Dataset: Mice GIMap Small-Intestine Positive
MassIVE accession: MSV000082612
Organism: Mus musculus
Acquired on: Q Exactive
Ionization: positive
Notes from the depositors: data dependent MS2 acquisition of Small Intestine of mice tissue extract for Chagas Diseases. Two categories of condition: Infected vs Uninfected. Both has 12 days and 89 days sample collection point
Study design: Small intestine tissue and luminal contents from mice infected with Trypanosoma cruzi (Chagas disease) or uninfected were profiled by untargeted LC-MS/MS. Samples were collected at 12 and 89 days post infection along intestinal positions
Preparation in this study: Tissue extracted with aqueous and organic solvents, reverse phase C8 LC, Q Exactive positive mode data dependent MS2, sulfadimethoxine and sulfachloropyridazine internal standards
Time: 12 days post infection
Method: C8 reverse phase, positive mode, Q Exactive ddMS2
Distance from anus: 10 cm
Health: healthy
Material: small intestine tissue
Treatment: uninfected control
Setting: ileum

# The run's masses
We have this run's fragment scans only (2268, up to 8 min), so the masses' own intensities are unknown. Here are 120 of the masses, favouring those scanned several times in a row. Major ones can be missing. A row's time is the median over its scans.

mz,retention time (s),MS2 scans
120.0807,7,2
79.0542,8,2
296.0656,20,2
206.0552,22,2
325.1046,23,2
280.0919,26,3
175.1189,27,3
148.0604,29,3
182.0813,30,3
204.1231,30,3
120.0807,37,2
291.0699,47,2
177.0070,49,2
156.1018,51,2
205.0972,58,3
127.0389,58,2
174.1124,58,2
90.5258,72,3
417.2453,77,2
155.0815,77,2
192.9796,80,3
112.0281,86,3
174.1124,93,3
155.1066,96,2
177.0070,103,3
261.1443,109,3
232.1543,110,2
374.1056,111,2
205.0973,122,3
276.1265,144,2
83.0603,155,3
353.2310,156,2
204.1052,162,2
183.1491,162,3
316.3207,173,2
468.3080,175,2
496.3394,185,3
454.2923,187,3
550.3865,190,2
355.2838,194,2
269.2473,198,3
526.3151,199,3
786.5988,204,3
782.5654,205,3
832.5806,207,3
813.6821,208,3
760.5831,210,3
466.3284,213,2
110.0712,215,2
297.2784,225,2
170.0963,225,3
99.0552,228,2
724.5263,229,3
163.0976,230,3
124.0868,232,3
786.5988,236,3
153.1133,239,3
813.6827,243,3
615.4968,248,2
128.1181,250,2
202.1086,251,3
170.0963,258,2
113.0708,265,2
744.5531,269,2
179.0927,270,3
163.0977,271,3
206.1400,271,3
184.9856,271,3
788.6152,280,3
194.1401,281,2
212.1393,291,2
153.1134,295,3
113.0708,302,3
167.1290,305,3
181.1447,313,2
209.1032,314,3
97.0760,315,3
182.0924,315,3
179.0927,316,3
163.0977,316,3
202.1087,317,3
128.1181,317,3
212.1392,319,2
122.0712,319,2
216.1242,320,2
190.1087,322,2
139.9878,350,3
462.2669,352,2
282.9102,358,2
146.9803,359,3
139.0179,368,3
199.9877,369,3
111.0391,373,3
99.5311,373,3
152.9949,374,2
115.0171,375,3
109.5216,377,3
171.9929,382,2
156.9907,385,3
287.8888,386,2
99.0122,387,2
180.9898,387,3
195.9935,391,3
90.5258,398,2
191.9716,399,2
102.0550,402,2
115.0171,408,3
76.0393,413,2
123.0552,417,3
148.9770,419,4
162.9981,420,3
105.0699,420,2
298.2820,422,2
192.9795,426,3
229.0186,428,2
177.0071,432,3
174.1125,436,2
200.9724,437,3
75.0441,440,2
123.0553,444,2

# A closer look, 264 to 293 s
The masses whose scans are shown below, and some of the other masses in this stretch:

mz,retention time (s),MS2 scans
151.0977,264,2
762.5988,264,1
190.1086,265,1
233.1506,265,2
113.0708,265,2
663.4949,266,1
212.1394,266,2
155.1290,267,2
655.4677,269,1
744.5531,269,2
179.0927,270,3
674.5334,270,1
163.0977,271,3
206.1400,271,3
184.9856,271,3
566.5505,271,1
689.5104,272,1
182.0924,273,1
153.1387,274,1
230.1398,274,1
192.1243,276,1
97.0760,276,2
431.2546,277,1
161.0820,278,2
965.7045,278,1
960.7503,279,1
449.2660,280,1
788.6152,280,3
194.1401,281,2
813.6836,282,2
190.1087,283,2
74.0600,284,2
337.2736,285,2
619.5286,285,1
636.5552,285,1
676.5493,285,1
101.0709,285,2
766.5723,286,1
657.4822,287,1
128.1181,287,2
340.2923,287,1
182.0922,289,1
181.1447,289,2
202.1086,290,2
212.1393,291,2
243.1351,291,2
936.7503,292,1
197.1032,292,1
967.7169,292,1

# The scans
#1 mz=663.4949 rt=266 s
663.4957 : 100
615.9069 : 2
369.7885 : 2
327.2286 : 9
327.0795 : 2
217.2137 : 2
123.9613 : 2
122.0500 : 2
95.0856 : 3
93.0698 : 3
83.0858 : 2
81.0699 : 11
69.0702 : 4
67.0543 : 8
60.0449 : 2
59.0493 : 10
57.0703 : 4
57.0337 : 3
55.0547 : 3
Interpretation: Candidate ion formulas, none certain: C38H67N2O7+ 0.25. Fragments with one fitting formula: 95.0856 C7H11+, 93.0698 C7H9+, 83.0858 C6H11+, 81.0699 C6H9+, 69.0702 C5H9+, 67.0543 C5H7+, 60.0449 C2H6NO+, 59.0493 C3H7O+, 57.0703 C4H9+, 57.0337 C3H5O+, 55.0547 C4H7+.

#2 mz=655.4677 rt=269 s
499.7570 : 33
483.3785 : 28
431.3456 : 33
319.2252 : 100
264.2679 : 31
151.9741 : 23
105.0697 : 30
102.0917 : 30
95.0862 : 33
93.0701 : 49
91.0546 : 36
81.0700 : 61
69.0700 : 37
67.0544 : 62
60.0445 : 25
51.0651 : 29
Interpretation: Fragments with one fitting formula: 105.0697 C8H9+, 102.0917 C5H12NO+, 93.0701 C7H9+, 91.0546 C7H7+, 81.0700 C6H9+, 69.0700 C5H9+, 67.0544 C5H7+, 60.0445 C2H6NO+.

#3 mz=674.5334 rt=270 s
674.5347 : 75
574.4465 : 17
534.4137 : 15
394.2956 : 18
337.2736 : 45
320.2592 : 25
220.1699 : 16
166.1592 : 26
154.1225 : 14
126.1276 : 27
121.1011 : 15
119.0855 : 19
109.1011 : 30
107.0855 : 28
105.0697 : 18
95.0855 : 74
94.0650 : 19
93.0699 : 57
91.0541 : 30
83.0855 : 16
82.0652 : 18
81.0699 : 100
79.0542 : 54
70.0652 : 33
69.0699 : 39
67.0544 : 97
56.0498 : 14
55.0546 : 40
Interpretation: Candidate ion formulas, none certain: C41H72NO6+ 0.41. Fragments with one fitting formula: 166.1592 C11H20N+, 154.1225 C9H16NO+, 126.1276 C8H16N+, 121.1011 C9H13+, 119.0855 C9H11+, 109.1011 C8H13+, 107.0855 C8H11+, 105.0697 C8H9+, 95.0855 C7H11+, 94.0650 C6H8N+, 93.0699 C7H9+, 91.0541 C7H7+, 83.0855 C6H11+, 82.0652 C5H8N+, 81.0699 C6H9+, 79.0542 C6H7+, 70.0652 C4H8N+, 69.0699 C5H9+, 67.0544 C5H7+, 56.0498 C3H6N+, 55.0546 C4H7+.

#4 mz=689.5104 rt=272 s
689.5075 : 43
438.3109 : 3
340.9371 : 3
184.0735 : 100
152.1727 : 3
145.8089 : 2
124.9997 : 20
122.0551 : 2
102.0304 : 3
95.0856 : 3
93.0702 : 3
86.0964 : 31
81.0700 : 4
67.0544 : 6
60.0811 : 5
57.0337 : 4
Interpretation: Fragments with one fitting formula: 86.0964 C5H12N+, 67.0544 C5H7+.

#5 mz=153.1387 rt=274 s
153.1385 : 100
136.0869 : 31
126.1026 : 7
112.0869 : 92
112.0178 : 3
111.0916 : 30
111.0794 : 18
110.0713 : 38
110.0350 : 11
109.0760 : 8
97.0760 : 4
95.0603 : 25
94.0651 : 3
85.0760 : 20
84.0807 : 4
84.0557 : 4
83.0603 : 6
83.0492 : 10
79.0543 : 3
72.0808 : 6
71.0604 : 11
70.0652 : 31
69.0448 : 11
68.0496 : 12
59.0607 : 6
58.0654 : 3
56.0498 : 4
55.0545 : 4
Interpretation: Composition C9H17N2+; not identified further.

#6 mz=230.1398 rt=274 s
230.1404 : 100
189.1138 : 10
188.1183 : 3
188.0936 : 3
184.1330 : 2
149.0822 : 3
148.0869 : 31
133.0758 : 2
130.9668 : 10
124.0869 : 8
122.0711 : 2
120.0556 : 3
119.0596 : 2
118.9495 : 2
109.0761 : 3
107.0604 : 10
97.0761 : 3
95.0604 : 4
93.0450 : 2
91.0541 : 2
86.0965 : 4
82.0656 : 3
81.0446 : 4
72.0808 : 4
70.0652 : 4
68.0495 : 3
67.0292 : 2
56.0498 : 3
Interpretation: Ion formula probably C12H16N5+.
Annotated peaks:
  56.0498: C3H6N+
  67.0292: C3H3N2+
  68.0495: C4H6N+
  70.0652: C4H8N+
  72.0808: C4H10N+
  81.0446: C4H5N2+
  82.0656: C5H8N+
  86.0965: C5H12N+
  91.0541: C7H7+
  93.0450: C5H5N2+
  95.0604: C5H7N2+
  97.0761: C5H9N2+
  107.0604: C6H7N2+
  109.0761: C6H9N2+
  119.0596: C7H7N2+
  120.0556: C6H6N3+
  122.0711: C6H8N3+
  124.0869: C6H10N3+
  133.0758: C8H9N2+ (loss of C4H7N3)
  148.0869: C8H10N3+ (loss of C4H6N2)
  149.0822: C7H9N4+ (loss of C5H7N)
  188.0936: C9H10N5+ (loss of C3H6)
  188.1183: C11H14N3+ (loss of CH2N2)
  189.1138: C10H13N4+ (loss of C2H3N)
  230.1404: C12H16N5+ (precursor)

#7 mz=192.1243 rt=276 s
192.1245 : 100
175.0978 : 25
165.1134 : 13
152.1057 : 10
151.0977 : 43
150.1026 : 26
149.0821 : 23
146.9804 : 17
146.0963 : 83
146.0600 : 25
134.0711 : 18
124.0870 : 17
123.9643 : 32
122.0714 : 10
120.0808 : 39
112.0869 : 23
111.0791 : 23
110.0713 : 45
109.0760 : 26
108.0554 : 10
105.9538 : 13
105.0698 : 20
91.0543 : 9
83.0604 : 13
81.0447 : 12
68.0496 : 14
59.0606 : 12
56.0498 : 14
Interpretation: Ion formula probably C9H14N5+.
Annotated peaks:
  56.0498: C3H6N+
  59.0606: C2H7N2+
  68.0496: C4H6N+
  81.0447: C4H5N2+
  83.0604: C4H7N2+
  108.0554: C5H6N3+ (loss of C4H8N2)
  109.0760: C6H9N2+ (loss of C3H5N3)
  110.0713: C5H8N3+ (loss of C4H6N2)
  112.0869: C5H10N3+ (loss of C4H4N2)
  122.0714: C6H8N3+ (loss of C3H6N2)
  124.0870: C6H10N3+ (loss of C3H4N2)
  134.0711: C7H8N3+ (loss of C2H6N2)
  149.0821: C7H9N4+ (loss of C2H5N)
  150.1026: C8H12N3+ (loss of CH2N2)
  151.0977: C7H11N4+ (loss of C2H3N)
  152.1057: C7H12N4+•
  165.1134: C8H13N4+ (loss of HCN)
  175.0978: C9H11N4+ (loss of NH3)
  192.1245: C9H14N5+ (precursor)

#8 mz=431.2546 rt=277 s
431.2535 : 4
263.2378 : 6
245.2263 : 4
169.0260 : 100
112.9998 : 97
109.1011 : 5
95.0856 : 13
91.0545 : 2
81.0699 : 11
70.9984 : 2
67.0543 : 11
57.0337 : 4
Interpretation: Ion formula probably C20H41NaO6P+. This scan alone may not settle the call.
Chance of each structure for C20H41O6P [M+Na]+:
  CCCCCCCCCCCCCCCC1OCC(COP(=O)(O)OC)O1 (in silico): 11%
  none of these: 89%
Annotated peaks:
  57.0337: C3H5O+
  67.0543: C5H7+
  81.0699: C6H9+
  95.0856: C7H11+
  109.1011: C8H13+
  245.2263: C18H29+
  263.2378: C18H31O+
  431.2535: C20H41NaO6P+ (precursor)

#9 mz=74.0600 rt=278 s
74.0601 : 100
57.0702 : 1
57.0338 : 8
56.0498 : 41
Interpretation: Tentatively Aminoacetone, CC(=O)CN (C3H7NO, [M+H]+).
Chance of each structure for C3H7NO [M+H]+:
  Aminoacetone, CC(=O)CN: 52%
  none of these: 48%
Annotated peaks:
  56.0498: C3H6N+ (loss of H2O)
  57.0338: C3H5O+ (loss of NH3)
  74.0601: C3H8NO+ (precursor)

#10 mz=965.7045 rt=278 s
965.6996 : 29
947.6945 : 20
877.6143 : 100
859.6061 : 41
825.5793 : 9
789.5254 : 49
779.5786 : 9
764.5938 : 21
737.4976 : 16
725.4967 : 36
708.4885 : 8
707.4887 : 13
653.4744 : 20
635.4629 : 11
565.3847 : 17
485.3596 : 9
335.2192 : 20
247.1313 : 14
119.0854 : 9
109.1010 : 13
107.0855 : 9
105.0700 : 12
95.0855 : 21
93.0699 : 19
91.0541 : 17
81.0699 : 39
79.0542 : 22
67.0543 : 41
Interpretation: Precursor loses H2O to 947.6945. Fragments with one fitting formula: 119.0854 C9H11+, 109.1010 C8H13+, 107.0855 C8H11+, 105.0700 C8H9+, 95.0855 C7H11+, 93.0699 C7H9+, 91.0541 C7H7+, 81.0699 C6H9+, 79.0542 C6H7+, 67.0543 C5H7+.

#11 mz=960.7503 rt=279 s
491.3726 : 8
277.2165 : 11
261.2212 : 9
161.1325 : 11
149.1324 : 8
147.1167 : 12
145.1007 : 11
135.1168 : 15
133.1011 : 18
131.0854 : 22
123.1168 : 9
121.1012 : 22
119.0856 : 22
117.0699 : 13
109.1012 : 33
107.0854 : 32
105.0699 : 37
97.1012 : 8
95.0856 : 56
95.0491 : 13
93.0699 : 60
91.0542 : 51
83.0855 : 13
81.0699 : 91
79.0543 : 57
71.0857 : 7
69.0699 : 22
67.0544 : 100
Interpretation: Fragments with one fitting formula: 161.1325 C12H17+, 149.1324 C11H17+, 147.1167 C11H15+, 145.1007 C11H13+, 135.1168 C10H15+, 133.1011 C10H13+, 131.0854 C10H11+, 123.1168 C9H15+, 121.1012 C9H13+, 119.0856 C9H11+, 117.0699 C9H9+, 109.1012 C8H13+, 107.0854 C8H11+, 105.0699 C8H9+, 97.1012 C7H13+, 95.0856 C7H11+, 95.0491 C6H7O+, 93.0699 C7H9+, 91.0542 C7H7+, 83.0855 C6H11+, 81.0699 C6H9+, 79.0543 C6H7+, 71.0857 C5H11+, 69.0699 C5H9+, 67.0544 C5H7+.

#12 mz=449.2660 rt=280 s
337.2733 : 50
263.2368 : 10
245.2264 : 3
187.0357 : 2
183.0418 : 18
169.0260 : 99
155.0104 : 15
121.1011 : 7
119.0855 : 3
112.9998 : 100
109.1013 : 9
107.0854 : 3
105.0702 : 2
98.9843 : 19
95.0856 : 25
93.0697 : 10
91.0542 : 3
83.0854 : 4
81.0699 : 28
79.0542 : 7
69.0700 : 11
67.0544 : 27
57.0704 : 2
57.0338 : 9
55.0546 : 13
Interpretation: Tentatively CCCCCC=CCC=CCCCCCCCC(=O)OCC(O)COP(=O)(O)OC or a related isomer (C22H41O7P, [M+H]+).
Annotated peaks:
  55.0546: C4H7+
  57.0338: C3H5O+
  67.0544: C5H7+
  69.0700: C5H9+
  79.0542: C6H7+
  81.0699: C6H9+
  93.0697: C7H9+
  95.0856: C7H11+
  98.9843: H4O4P+
  109.1013: C8H13+
  112.9998: CH6O4P+
  121.1011: C9H13+
  155.0104: C3H8O5P+
  169.0260: C4H10O5P+
  183.0418: C5H12O5P+
  263.2368: C18H31O+
  337.2733: C21H37O3+

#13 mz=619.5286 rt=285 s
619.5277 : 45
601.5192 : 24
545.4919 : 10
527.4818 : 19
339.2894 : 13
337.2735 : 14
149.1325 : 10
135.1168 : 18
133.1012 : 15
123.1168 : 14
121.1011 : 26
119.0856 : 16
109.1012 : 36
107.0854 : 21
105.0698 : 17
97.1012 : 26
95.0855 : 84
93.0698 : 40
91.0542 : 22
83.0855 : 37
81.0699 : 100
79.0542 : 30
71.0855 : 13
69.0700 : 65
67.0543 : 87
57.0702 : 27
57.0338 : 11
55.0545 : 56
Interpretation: Ion C39H71O5+, likely [M+H]+ of C39H70O5; structure open.
Annotated peaks:
  55.0545: C4H7+
  57.0338: C3H5O+
  57.0702: C4H9+
  67.0543: C5H7+
  69.0700: C5H9+
  71.0855: C5H11+
  79.0542: C6H7+
  81.0699: C6H9+
  83.0855: C6H11+
  91.0542: C7H7+
  93.0698: C7H9+
  95.0855: C7H11+
  97.1012: C7H13+
  105.0698: C8H9+
  107.0854: C8H11+
  109.1012: C8H13+
  119.0856: C9H11+
  121.1011: C9H13+
  123.1168: C9H15+
  133.1012: C10H13+
  135.1168: C10H15+
  149.1325: C11H17+
  337.2735: C21H37O3+
  339.2894: C21H39O3+
  527.4818: C36H63O2+ (loss of C3H8O3)
  545.4919: C36H65O3+ (loss of C3H6O2)
  601.5192: C39H69O4+ (loss of H2O)
  619.5277: C39H71O5+ (precursor)

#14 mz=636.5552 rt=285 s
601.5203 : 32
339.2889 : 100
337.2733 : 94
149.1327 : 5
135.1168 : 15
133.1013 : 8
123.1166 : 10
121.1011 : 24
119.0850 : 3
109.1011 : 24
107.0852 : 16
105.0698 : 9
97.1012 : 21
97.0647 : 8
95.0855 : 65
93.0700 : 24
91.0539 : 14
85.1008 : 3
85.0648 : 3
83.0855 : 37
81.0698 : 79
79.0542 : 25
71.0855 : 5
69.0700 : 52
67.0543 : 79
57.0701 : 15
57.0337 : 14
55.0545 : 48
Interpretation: Appears at about the same time as scan 13, and the two masses fit one molecule, C39H70O5, as [M+H]+ there and [M+NH4]+ here. Fragments are those of a diacylglycerol. Mass fits DG 18:1_18:2, C39H70O5, as [M+NH4]+.
Annotated peaks:
  55.0545: C4H7+
  57.0337: C3H5O+
  57.0701: C4H9+
  67.0543: C5H7+
  69.0700: C5H9+
  71.0855: C5H11+
  79.0542: C6H7+
  81.0698: C6H9+
  83.0855: C6H11+
  91.0539: C7H7+
  93.0700: C7H9+
  95.0855: C7H11+
  97.0647: C6H9O+
  97.1012: C7H13+
  105.0698: C8H9+
  107.0852: C8H11+
  109.1011: C8H13+
  121.1011: C9H13+
  123.1166: C9H15+
  133.1013: C10H13+
  135.1168: C10H15+
  149.1327: C11H17+
  337.2733: C21H37O3+
  339.2889: C21H39O3+
  601.5203: C39H69O4+ (loss of H2O + NH3)

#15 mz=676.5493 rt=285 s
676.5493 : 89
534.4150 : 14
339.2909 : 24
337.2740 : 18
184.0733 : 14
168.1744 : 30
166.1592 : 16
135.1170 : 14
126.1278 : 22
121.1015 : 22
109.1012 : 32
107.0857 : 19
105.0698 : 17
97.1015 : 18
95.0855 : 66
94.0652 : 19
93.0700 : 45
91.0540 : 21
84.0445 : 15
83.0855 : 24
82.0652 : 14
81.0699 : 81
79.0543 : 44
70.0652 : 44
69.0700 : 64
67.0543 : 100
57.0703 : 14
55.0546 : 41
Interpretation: Candidate ion formulas, none certain: C41H74NO6+ 0.63. If C41H74NO6+: fragments: 534.4150 C32H56NO5+, 337.2740 C21H37O3+, 168.1744 C11H22N+, 166.1592 C11H20N+, 135.1170 C10H15+, 121.1015 C9H13+, 109.1012 C8H13+, 107.0857 C8H11+, 105.0698 C8H9+, 97.1015 C7H13+, 95.0855 C7H11+, 93.0700 C7H9+, 91.0540 C7H7+, 83.0855 C6H11+, 81.0699 C6H9+, 79.0543 C6H7+, 69.0700 C5H9+, 67.0543 C5H7+, 57.0703 C4H9+, 55.0546 C4H7+.

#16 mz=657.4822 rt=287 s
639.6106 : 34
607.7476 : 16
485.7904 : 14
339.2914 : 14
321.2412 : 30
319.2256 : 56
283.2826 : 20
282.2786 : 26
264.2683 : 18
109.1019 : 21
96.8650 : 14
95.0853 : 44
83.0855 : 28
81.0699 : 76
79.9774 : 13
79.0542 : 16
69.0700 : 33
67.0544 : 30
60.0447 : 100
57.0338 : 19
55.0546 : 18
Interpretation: Comes out with scan 14, and the two masses fit one molecule, C39H70O5, as [M+NH4]+ there and [M+K]+ here. The ion is then C39H70KO5+.
Annotated peaks:
  55.0546: C4H7+
  57.0338: C3H5O+
  67.0544: C5H7+
  69.0700: C5H9+
  79.0542: C6H7+
  81.0699: C6H9+
  83.0855: C6H11+
  95.0853: C7H11+
  109.1019: C8H13+
  319.2256: C20H31O3+
  321.2412: C20H33O3+

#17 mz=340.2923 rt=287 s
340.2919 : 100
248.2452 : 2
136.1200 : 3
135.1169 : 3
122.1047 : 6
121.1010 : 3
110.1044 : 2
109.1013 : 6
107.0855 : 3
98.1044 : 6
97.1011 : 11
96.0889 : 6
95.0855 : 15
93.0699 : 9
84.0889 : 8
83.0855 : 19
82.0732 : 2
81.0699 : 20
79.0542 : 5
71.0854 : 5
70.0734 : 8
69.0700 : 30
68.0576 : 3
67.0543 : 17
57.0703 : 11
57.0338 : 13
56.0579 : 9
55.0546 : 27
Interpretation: Fragments with one fitting formula: 135.1169 C10H15+, 121.1010 C9H13+, 109.1013 C8H13+, 107.0855 C8H11+, 97.1011 C7H13+, 95.0855 C7H11+, 93.0699 C7H9+, 83.0855 C6H11+, 81.0699 C6H9+, 79.0542 C6H7+, 71.0854 C5H11+, 69.0700 C5H9+, 67.0543 C5H7+, 57.0703 C4H9+, 57.0338 C3H5O+, 55.0546 C4H7+.

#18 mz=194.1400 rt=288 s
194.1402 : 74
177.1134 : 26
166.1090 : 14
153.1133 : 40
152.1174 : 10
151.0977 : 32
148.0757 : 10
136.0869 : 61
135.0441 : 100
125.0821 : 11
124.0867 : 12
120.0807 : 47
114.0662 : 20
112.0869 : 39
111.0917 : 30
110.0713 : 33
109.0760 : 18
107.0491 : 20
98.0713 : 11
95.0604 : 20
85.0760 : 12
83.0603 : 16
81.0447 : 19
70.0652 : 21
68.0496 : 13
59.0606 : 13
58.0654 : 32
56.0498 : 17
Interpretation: Ion formula probably C9H16N5+.
Annotated peaks:
  56.0498: C3H6N+
  58.0654: C3H8N+
  59.0606: C2H7N2+
  68.0496: C4H6N+
  70.0652: C4H8N+
  81.0447: C4H5N2+
  83.0603: C4H7N2+
  85.0760: C4H9N2+
  95.0604: C5H7N2+ (loss of C4H9N3)
  98.0713: C4H8N3+ (loss of C5H8N2)
  109.0760: C6H9N2+ (loss of C3H7N3)
  110.0713: C5H8N3+ (loss of C4H8N2)
  111.0917: C6H11N2+ (loss of C3H5N3)
  112.0869: C5H10N3+ (loss of C4H6N2)
  124.0867: C6H10N3+ (loss of C3H6N2)
  125.0821: C5H9N4+ (loss of C4H7N)
  136.0869: C7H10N3+ (loss of C2H6N2)
  151.0977: C7H11N4+ (loss of C2H5N)
  152.1174: C8H14N3+ (loss of CH2N2)
  153.1133: C7H13N4+ (loss of C2H3N)
  166.1090: C7H12N5+ (loss of C2H4)
  194.1402: C9H16N5+ (precursor)

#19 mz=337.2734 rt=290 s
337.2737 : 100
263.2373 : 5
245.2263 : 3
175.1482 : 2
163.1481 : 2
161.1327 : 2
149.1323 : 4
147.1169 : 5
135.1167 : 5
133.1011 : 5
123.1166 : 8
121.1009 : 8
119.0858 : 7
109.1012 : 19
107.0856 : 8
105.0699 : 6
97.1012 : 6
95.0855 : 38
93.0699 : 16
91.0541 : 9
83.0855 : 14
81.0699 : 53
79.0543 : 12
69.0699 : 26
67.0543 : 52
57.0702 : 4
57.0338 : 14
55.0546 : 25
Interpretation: Probably MG 18:2, C21H38O4, as [M+H-H2O]+.
Annotated peaks:
  55.0546: C4H7+
  57.0338: C3H5O+
  57.0702: C4H9+
  67.0543: C5H7+
  69.0699: C5H9+
  79.0543: C6H7+
  81.0699: C6H9+
  83.0855: C6H11+
  91.0541: C7H7+
  93.0699: C7H9+
  95.0855: C7H11+
  97.1012: C7H13+
  105.0699: C8H9+
  107.0856: C8H11+
  109.1012: C8H13+
  119.0858: C9H11+
  121.1009: C9H13+
  123.1166: C9H15+
  133.1011: C10H13+
  135.1167: C10H15+
  147.1169: C11H15+
  149.1323: C11H17+
  245.2263: C18H29+ (loss of C3H8O3)
  263.2373: C18H31O+ (loss of C3H6O2)
  337.2737: C21H37O3+ (precursor)

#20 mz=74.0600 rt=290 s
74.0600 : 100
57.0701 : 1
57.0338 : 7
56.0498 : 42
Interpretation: Tentatively Aminoacetone, CC(=O)CN (C3H7NO, [M+H]+).
Chance of each structure for C3H7NO [M+H]+:
  Aminoacetone, CC(=O)CN: 52%
  none of these: 48%
Annotated peaks:
  56.0498: C3H6N+ (loss of H2O)
  57.0338: C3H5O+ (loss of NH3)
  74.0600: C3H8NO+ (precursor)

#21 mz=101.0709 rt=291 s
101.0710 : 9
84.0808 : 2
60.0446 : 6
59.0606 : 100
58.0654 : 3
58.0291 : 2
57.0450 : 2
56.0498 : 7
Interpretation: Ion C4H9N2O+, likely [M+H]+ of C4H8N2O; structure open.
Annotated peaks:
  56.0498: C3H6N+ (loss of CH3NO)
  59.0606: C2H7N2+ (loss of C2H2O)
  60.0446: C2H6NO+ (loss of C2H3N)
  101.0710: C4H9N2O+ (precursor)

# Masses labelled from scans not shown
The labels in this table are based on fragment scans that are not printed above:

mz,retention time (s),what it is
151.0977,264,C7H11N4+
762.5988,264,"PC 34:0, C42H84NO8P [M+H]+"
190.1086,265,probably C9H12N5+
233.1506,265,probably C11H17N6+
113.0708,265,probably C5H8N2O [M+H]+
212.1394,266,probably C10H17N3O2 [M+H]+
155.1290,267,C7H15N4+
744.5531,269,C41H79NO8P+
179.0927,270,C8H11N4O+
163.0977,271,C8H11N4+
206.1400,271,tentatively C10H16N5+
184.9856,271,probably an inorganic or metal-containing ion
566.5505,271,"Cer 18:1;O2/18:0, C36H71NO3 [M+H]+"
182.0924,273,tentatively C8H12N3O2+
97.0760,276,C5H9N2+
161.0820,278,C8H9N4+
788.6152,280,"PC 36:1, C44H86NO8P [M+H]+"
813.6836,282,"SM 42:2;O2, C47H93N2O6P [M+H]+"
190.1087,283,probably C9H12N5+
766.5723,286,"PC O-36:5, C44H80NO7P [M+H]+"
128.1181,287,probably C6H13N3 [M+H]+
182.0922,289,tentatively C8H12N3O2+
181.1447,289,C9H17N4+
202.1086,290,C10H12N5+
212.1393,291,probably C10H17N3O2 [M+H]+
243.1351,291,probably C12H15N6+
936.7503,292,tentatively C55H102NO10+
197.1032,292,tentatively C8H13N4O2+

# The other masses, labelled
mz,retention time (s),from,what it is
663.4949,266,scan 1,not assigned
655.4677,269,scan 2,not assigned
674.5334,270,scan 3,not assigned
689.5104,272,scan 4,not assigned
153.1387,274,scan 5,probably C9H17N2+
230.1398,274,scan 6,tentatively C12H16N5+
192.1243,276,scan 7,tentatively C9H14N5+
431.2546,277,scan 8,tentatively C20H41NaO6P+
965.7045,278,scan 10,not assigned
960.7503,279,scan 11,not assigned
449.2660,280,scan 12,"tentatively CCCCCC=CCC=CCCCCCCCC(=O)OCC(O)COP(=O)(O)OC or an isomer, C22H41O7P [M+H]+"
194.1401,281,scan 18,tentatively C9H16N5+
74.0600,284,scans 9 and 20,"tentatively Aminoacetone, C3H7NO [M+H]+"
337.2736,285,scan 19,"likely MG 18:2, C21H38O4 [M+H-H2O]+"
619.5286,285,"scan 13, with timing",probably [M+H]+ of the molecule that gives 636.5552 (DG 18:1_18:2)
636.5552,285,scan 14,"DG 18:1_18:2, C39H70O5 [M+NH4]+"
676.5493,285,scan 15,not assigned
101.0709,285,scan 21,probably C4H8N2O [M+H]+
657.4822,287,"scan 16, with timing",probably [M+K]+ of the molecule that gives 636.5552 (DG 18:1_18:2)
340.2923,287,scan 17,not assigned
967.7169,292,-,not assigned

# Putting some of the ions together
- At 285 s, 3 masses probably come from one molecule, DG 18:1_18:2 (C39H70O5): 636.5552 [M+NH4]+, 619.5286 [M+H]+ and 657.4822 [M+K]+.